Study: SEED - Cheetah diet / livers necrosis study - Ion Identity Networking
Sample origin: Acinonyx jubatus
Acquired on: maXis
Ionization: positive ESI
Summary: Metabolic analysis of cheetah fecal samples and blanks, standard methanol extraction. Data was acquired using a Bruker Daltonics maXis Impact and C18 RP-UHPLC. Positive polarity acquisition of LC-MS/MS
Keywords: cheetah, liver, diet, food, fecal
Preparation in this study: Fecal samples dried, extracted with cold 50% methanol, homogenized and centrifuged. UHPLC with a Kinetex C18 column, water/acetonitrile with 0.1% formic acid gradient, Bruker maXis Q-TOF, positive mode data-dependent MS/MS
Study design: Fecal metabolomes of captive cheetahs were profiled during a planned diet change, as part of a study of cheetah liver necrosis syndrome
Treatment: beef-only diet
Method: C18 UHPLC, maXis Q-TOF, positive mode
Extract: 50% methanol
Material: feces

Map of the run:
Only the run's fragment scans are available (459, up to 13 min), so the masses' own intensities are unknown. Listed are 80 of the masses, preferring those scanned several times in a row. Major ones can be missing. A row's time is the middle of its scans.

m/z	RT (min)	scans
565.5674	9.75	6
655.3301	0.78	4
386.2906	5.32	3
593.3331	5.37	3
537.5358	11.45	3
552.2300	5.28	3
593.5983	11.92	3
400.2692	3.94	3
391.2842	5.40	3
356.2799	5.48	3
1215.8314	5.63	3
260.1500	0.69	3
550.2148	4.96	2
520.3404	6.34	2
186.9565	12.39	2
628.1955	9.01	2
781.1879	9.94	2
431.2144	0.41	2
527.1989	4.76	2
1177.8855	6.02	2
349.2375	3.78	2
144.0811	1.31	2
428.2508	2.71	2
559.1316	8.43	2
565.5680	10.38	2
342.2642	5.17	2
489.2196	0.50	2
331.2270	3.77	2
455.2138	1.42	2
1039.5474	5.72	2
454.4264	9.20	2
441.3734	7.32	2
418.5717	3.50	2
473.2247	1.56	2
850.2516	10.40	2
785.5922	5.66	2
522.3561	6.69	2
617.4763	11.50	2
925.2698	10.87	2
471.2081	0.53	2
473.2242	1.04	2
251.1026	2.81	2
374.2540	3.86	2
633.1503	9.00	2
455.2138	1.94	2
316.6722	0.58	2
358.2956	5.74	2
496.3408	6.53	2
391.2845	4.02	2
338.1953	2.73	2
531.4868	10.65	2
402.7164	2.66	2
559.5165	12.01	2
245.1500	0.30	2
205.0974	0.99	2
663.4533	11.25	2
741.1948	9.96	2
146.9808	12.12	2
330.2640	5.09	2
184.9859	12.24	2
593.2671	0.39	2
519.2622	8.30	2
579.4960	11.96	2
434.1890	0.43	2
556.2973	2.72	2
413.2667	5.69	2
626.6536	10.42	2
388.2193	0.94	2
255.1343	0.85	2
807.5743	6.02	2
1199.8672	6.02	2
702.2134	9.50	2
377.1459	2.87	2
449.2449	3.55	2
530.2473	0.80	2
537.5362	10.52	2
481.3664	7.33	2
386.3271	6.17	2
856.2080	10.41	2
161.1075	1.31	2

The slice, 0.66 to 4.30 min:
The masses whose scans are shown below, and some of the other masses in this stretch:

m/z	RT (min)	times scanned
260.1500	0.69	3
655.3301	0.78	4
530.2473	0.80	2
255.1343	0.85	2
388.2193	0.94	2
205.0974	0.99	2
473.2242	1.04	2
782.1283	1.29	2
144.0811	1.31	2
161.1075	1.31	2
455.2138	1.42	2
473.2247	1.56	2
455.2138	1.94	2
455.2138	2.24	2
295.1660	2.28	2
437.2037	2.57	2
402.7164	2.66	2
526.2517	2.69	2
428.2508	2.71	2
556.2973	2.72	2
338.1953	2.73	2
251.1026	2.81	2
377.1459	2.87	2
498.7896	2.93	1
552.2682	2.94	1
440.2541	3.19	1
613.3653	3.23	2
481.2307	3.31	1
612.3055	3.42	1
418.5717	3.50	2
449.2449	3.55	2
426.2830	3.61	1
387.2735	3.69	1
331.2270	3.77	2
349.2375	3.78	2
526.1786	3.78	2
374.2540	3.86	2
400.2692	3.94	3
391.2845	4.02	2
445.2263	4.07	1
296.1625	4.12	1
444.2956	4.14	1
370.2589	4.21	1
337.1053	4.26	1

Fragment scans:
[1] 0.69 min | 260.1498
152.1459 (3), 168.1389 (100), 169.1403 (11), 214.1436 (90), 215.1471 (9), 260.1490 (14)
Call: C12H22NO5+; most likely C12H21NO5 as [M+H]+. No structure assigned. Estimated probability 0.85. Likely class: Carboxylic acids and derivatives.
Annotated peaks:
- m/z 260.1490 C12H22NO5+ (precursor)
- m/z 214.1436 C11H20NO3+ loss of CH2O2
- m/z 168.1389 C10H18NO+ loss of C2H4O4

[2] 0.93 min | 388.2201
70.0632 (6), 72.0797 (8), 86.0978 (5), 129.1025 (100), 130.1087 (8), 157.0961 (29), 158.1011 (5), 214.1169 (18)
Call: C16H30N5O6+; most likely C16H29N5O6 as [M+H]+. No structure assigned. Estimated probability 0.94. Likely class: Polypeptides.
Annotated peaks:
- m/z 129.1025 C6H13N2O+

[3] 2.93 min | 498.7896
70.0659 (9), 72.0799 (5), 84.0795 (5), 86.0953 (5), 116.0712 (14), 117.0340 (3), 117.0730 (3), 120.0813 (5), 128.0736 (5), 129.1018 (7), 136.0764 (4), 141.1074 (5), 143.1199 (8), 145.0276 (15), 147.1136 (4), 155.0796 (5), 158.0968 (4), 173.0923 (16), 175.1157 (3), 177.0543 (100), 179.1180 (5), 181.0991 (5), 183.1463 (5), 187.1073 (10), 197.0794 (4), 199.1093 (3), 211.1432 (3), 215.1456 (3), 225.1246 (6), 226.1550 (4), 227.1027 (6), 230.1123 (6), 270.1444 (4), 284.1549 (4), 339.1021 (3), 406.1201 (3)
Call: Small ions: 173.0923 C7H13N2O3+, 116.0712 C5H10NO2+, 70.0659 C4H8N+.

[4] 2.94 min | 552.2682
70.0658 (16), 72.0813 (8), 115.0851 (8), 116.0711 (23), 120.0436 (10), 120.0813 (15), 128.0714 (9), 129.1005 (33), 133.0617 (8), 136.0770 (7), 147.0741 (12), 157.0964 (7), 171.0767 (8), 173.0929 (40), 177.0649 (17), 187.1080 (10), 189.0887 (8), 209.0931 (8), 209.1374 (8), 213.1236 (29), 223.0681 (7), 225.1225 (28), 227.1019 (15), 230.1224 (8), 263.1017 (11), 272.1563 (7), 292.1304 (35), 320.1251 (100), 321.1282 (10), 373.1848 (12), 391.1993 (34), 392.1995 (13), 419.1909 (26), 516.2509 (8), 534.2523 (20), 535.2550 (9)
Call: Small ions: 171.0767 C7H11N2O3+, 128.0714 C6H10NO2+, 120.0813 C8H10N+, 116.0711 C5H10NO2+, 72.0813 C4H10N+, 70.0658 C4H8N+. Possible markers: 70.0658 (proline immonium).

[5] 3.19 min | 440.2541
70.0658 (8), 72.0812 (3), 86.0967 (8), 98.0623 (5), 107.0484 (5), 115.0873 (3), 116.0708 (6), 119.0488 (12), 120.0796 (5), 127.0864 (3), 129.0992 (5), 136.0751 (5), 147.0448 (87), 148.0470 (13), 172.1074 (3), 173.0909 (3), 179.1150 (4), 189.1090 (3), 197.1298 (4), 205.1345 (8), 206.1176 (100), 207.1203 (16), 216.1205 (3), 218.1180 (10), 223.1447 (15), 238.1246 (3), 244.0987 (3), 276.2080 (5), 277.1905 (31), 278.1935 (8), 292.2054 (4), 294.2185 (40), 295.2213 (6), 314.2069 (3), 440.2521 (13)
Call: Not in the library, but it fragments like Dicoumaroyl Spermidine (O=C(C=Cc1ccc(O)cc1)NCCCCNCCCNC(=O)C=Cc1ccc(O)cc1) offset by +2.0157 = +H2. So [M+H]+ of C25H33N3O4. Treat the relationship as a lead only.
Annotated peaks:
- m/z 440.2521 C25H34N3O4+ (precursor)
- m/z 294.2185 C16H28N3O2+ loss of C9H6O2
- m/z 292.2054 C21H26N+ loss of C4H8N2O4
- m/z 277.1905 C16H25N2O2+ loss of C9H9NO2
- m/z 276.2080 C16H26N3O+ loss of C9H8O3
- m/z 223.1447 C12H19N2O2+
- m/z 206.1176 C12H16NO2+
- m/z 205.1345 C12H17N2O+
- m/z 147.0448 C9H7O2+
- m/z 119.0488 C8H7O+
- m/z 72.0812 C4H10N+

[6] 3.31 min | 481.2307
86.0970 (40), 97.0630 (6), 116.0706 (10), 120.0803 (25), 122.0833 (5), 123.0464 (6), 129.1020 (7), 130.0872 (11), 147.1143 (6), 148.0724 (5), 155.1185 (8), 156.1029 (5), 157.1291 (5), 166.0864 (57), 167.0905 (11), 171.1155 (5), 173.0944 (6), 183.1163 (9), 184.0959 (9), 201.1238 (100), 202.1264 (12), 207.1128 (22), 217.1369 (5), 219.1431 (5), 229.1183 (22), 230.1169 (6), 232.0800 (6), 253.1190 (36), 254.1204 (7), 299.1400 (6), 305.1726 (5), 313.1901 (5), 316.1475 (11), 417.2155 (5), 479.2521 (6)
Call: C22H33N4O8+; most likely C22H32N4O8 as [M+H]+. No structure assigned. Estimated probability 0.97. Likely class: Polypeptides.
Ranked candidates for C22H32N4O8 [M+H]+:
- CC(C)CC(NC(=O)C(N)CC(=O)O)C(=O)NC(CO)C(=O)NC(Cc1ccccc1)C(=O)O (in silico) (0.08)
- CCC(C)C(NC(=O)C(N)CC(=O)O)C(=O)NC(CO)C(=O)NC(Cc1ccccc1)C(=O)O (in silico) (0.06)
- something else (0.86)
Annotated peaks:
- m/z 417.2155 C21H29N4O5+ loss of CH2O2 + H2O
- m/z 313.1901 C19H25N2O2+ loss of C3H8N2O6
- m/z 305.1726 C13H25N2O6+ loss of C9H8N2O2
- m/z 299.1400 C17H19N2O3+ loss of C5H14N2O5
- m/z 253.1190 C12H17N2O4+
- m/z 229.1183 C10H17N2O4+
- m/z 207.1128 C11H15N2O2+
- m/z 201.1238 C9H17N2O3+
- m/z 183.1163 C14H15+
- m/z 166.0864 C9H12NO2+
- m/z 156.1029 C8H14NO2+
- m/z 155.1185 C8H15N2O+
- m/z 148.0724 C4H10N3O3+
- m/z 130.0872 C6H12NO2+
- m/z 129.1020 C6H13N2O+
- m/z 120.0803 C8H10N+
- m/z 116.0706 C5H10NO2+
- m/z 86.0970 C5H12N+

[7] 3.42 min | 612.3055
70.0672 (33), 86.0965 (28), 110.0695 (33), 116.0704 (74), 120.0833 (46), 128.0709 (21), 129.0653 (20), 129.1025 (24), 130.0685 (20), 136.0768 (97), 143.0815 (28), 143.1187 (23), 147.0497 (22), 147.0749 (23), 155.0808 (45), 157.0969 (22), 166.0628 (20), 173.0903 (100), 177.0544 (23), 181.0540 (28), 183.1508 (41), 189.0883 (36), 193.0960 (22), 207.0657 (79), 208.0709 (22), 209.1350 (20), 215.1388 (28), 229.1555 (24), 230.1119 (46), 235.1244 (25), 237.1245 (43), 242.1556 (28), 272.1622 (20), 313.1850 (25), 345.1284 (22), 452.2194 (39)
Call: Small ions: 143.1187 C7H15N2O+, 143.0815 C6H11N2O2+, 136.0768 C8H10NO+, 129.0653 C5H9N2O2+, 116.0704 C5H10NO2+, 86.0965 C5H12N+. Possible markers: 136.0768 (tyrosine immonium), 86.0965 (leucine or isoleucine immonium).

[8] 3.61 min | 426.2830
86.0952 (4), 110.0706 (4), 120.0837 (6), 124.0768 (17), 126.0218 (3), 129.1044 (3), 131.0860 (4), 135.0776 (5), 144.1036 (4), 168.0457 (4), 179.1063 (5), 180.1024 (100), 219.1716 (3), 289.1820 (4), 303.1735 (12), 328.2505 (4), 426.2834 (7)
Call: Small ions: 124.0768 C7H10NO+. Ranked ion formulas (unconfirmed): C21H41NNaO6+ 0.08.

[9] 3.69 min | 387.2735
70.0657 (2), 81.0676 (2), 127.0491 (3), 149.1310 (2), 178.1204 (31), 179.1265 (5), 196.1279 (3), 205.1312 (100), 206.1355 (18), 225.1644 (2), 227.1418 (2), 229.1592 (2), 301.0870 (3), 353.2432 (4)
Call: Ion formula C20H36N4NaO2+; adduct and structure open. Estimated probability 0.98.
Annotated peaks:
- m/z 205.1312 C10H18N2NaO+ loss of C10H18N2O
- m/z 178.1204 C9H17NNaO+

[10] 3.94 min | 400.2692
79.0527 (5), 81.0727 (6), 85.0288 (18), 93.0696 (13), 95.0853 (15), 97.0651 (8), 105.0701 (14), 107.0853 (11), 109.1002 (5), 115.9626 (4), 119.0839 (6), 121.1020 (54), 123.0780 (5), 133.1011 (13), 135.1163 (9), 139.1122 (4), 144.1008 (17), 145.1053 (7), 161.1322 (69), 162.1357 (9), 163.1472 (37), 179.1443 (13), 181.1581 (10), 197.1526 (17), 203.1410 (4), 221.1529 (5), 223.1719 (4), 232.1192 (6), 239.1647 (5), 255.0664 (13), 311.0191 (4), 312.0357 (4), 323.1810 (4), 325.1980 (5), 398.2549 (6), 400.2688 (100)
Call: Best ion formula, uncertain: C21H38NO6+. Estimated probability 0.75.
Annotated peaks:
- m/z 400.2688 C21H38NO6+ (precursor)
- m/z 239.1647 C14H23O3+ loss of C7H15NO3
- m/z 232.1192 C10H18NO5+ loss of C11H20O
- m/z 221.1529 C14H21O2+ loss of C7H17NO4
- m/z 181.1581 C12H21O+
- m/z 179.1443 C12H19O+
- m/z 161.1322 C12H17+
- m/z 139.1122 C9H15O+
- m/z 135.1163 C10H15+
- m/z 133.1011 C10H13+
- m/z 121.1020 C9H13+
- m/z 107.0853 C8H11+
- m/z 105.0701 C8H9+
- m/z 97.0651 C6H9O+
- m/z 95.0853 C7H11+
- m/z 93.0696 C7H9+
- m/z 85.0288 C4H5O2+

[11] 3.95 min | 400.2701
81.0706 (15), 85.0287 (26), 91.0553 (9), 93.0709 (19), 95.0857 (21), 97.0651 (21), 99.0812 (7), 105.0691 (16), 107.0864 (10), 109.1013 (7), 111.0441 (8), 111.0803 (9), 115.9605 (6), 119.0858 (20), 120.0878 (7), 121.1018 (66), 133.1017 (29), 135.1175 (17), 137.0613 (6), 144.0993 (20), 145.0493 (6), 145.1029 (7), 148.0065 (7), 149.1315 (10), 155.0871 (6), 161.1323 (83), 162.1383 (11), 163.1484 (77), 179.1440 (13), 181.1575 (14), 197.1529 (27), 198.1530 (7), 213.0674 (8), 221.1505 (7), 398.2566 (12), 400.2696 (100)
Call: Best ion formula, uncertain: C21H38NO6+. Estimated probability 0.75.
Annotated peaks:
- m/z 400.2696 C21H38NO6+ (precursor)
- m/z 197.1529 C12H21O2+
- m/z 179.1440 C12H19O+
- m/z 163.1484 C12H19+
- m/z 161.1323 C12H17+
- m/z 145.0493 C6H9O4+
- m/z 135.1175 C10H15+
- m/z 133.1017 C10H13+
- m/z 121.1018 C9H13+
- m/z 119.0858 C9H11+
- m/z 111.0803 C7H11O+
- m/z 111.0441 C6H7O2+
- m/z 109.1013 C8H13+
- m/z 107.0864 C8H11+
- m/z 99.0812 C6H11O+
- m/z 97.0651 C6H9O+
- m/z 95.0857 C7H11+
- m/z 93.0709 C7H9+
- m/z 91.0553 C7H7+
- m/z 85.0287 C4H5O2+
- m/z 81.0706 C6H9+

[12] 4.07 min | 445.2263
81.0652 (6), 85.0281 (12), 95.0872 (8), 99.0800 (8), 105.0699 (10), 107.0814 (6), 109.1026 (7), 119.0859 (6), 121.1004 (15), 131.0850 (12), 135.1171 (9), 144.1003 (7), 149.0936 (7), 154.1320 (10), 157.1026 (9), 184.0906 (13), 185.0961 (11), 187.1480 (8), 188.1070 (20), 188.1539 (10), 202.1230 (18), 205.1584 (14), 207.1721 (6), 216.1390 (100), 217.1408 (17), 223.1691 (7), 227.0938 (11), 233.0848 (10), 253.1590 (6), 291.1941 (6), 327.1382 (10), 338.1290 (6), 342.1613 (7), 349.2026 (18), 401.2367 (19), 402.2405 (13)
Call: Mass differences fit CO2 to 401.2367. Small ions: 135.1171 C10H15+, 131.0850 C10H11+, 119.0859 C9H11+, 107.0814 C3H11N2O2+, 105.0699 C8H9+, 85.0281 C4H5O2+.

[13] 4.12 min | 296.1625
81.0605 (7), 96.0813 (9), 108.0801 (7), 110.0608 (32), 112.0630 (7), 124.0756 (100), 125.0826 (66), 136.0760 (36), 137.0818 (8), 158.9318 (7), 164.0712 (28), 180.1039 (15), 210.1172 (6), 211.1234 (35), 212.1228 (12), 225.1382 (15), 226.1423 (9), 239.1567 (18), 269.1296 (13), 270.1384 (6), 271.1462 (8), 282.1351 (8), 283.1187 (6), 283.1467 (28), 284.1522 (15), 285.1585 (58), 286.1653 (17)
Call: Small ions: 136.0760 C8H10NO+, 110.0608 C6H8NO+, 108.0801 C7H10N+, 96.0813 C6H10N+. Possible markers: 136.0760 (tyrosine immonium).

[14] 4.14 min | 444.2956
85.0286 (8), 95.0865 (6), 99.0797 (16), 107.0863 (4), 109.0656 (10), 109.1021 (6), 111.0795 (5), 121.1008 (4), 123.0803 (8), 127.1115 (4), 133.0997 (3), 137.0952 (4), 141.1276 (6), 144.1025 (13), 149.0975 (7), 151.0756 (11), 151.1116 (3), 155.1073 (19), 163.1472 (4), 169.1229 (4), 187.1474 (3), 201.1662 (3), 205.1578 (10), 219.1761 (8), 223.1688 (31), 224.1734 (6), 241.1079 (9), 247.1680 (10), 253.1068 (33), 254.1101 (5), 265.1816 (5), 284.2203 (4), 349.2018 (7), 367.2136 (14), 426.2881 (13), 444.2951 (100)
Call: Best ion formula, uncertain: C23H42NO7+. Estimated probability 0.59.
Annotated peaks:
- m/z 444.2951 C23H42NO7+ (precursor)
- m/z 426.2881 C23H40NO6+ loss of H2O
- m/z 367.2136 C20H31O6+
- m/z 349.2018 C20H29O5+
- m/z 265.1816 C16H25O3+ loss of C7H17NO4
- m/z 241.1079 C12H17O5+
- m/z 223.1688 C14H23O2+
- m/z 187.1474 C14H19+
- m/z 169.1229 C10H17O2+
- m/z 155.1073 C9H15O2+
- m/z 151.1116 C10H15O+
- m/z 151.0756 C9H11O2+
- m/z 144.1025 C7H14NO2+
- m/z 141.1276 C9H17O+
- m/z 127.1115 C8H15O+
- m/z 123.0803 C8H11O+
- m/z 121.1008 C9H13+
- m/z 109.1021 C8H13+
- m/z 109.0656 C7H9O+
- m/z 107.0863 C8H11+
- m/z 99.0797 C6H11O+
- m/z 95.0865 C7H11+
- m/z 85.0286 C4H5O2+

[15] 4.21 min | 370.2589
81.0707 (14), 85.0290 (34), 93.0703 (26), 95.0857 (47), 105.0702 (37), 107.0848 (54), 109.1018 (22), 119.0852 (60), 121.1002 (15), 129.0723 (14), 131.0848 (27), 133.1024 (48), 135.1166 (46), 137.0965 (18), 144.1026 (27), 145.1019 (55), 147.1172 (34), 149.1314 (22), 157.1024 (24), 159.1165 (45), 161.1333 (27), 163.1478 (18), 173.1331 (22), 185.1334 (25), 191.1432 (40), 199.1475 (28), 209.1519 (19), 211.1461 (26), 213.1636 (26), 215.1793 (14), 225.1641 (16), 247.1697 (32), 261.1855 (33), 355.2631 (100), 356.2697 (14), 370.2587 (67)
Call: Best ion formula, uncertain: C20H36NO5+. Estimated probability 0.83.
Annotated peaks:
- m/z 370.2587 C20H36NO5+ (precursor)
- m/z 261.1855 C17H25O2+
- m/z 225.1641 C17H21+
- m/z 199.1475 C15H19+
- m/z 191.1432 C13H19O+ loss of C7H17NO4
- m/z 185.1334 C14H17+
- m/z 173.1331 C13H17+
- m/z 163.1478 C12H19+
- m/z 161.1333 C12H17+
- m/z 159.1165 C12H15+
- m/z 157.1024 C12H13+
- m/z 147.1172 C11H15+
- m/z 145.1019 C11H13+
- m/z 137.0965 C9H13O+
- m/z 135.1166 C10H15+
- m/z 133.1024 C10H13+
- m/z 131.0848 C10H11+
- m/z 119.0852 C9H11+
- m/z 109.1018 C8H13+
- m/z 107.0848 C8H11+
- m/z 105.0702 C8H9+
- m/z 95.0857 C7H11+
- m/z 93.0703 C7H9+
- m/z 85.0290 C4H5O2+
- m/z 81.0707 C6H9+

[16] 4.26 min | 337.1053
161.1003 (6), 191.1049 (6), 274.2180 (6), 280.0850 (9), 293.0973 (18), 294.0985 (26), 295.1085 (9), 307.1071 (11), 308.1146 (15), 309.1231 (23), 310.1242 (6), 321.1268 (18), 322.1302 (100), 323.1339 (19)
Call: Likely metal adduct ion. Estimated probability 0.54.

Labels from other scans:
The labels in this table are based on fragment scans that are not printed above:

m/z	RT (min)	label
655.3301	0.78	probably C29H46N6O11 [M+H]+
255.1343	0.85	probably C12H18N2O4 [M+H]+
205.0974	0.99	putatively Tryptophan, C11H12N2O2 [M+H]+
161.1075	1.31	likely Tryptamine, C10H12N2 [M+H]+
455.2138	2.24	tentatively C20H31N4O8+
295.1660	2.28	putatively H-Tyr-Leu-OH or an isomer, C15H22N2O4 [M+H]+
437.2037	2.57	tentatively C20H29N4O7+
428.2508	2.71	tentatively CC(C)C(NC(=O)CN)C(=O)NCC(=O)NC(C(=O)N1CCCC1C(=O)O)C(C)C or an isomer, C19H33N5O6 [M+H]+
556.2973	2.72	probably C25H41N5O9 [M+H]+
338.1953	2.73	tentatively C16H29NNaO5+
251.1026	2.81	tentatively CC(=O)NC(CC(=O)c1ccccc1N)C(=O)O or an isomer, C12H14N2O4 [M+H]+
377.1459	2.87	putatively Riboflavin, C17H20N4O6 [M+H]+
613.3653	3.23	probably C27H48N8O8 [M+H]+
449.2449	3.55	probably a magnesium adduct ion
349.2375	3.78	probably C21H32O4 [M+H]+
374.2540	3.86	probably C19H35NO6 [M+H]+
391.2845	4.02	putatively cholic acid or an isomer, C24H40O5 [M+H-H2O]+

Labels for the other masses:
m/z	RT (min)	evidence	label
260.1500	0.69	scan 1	probably C12H21NO5 [M+H]+
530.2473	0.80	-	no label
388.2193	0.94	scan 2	probably C16H29N5O6 [M+H]+
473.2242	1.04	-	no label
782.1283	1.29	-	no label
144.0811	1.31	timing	probably [M+H-NH3]+ of the molecule that gives 161.1075 (likely Tryptamine)
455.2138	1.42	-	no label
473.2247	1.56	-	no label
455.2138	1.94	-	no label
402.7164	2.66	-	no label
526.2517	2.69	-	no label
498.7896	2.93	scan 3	no label
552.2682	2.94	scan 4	no label
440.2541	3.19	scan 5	probably C25H33N3O4 [M+H]+
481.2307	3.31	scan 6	probably C22H32N4O8 [M+H]+
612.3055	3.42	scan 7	no label
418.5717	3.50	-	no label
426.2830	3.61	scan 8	no label
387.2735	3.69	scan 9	C20H36N4NaO2+
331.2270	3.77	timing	probably [M+H-H2O]+ of the molecule that gives 349.2375 (C21H32O4)
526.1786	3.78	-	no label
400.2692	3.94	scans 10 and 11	tentatively C21H38NO6+
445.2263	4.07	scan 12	no label
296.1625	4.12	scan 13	no label
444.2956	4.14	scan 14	tentatively C23H42NO7+
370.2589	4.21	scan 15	tentatively C20H36NO5+
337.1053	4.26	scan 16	probably a metal adduct ion

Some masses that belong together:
- At 1.31 min, 2 masses probably come from one molecule, likely Tryptamine (C10H12N2): 161.1075 [M+H]+ and 144.0811 [M+H-NH3]+.
- At 3.78 min, 2 masses probably come from one molecule, C21H32O4: 349.2375 [M+H]+ and 331.2270 [M+H-H2O]+.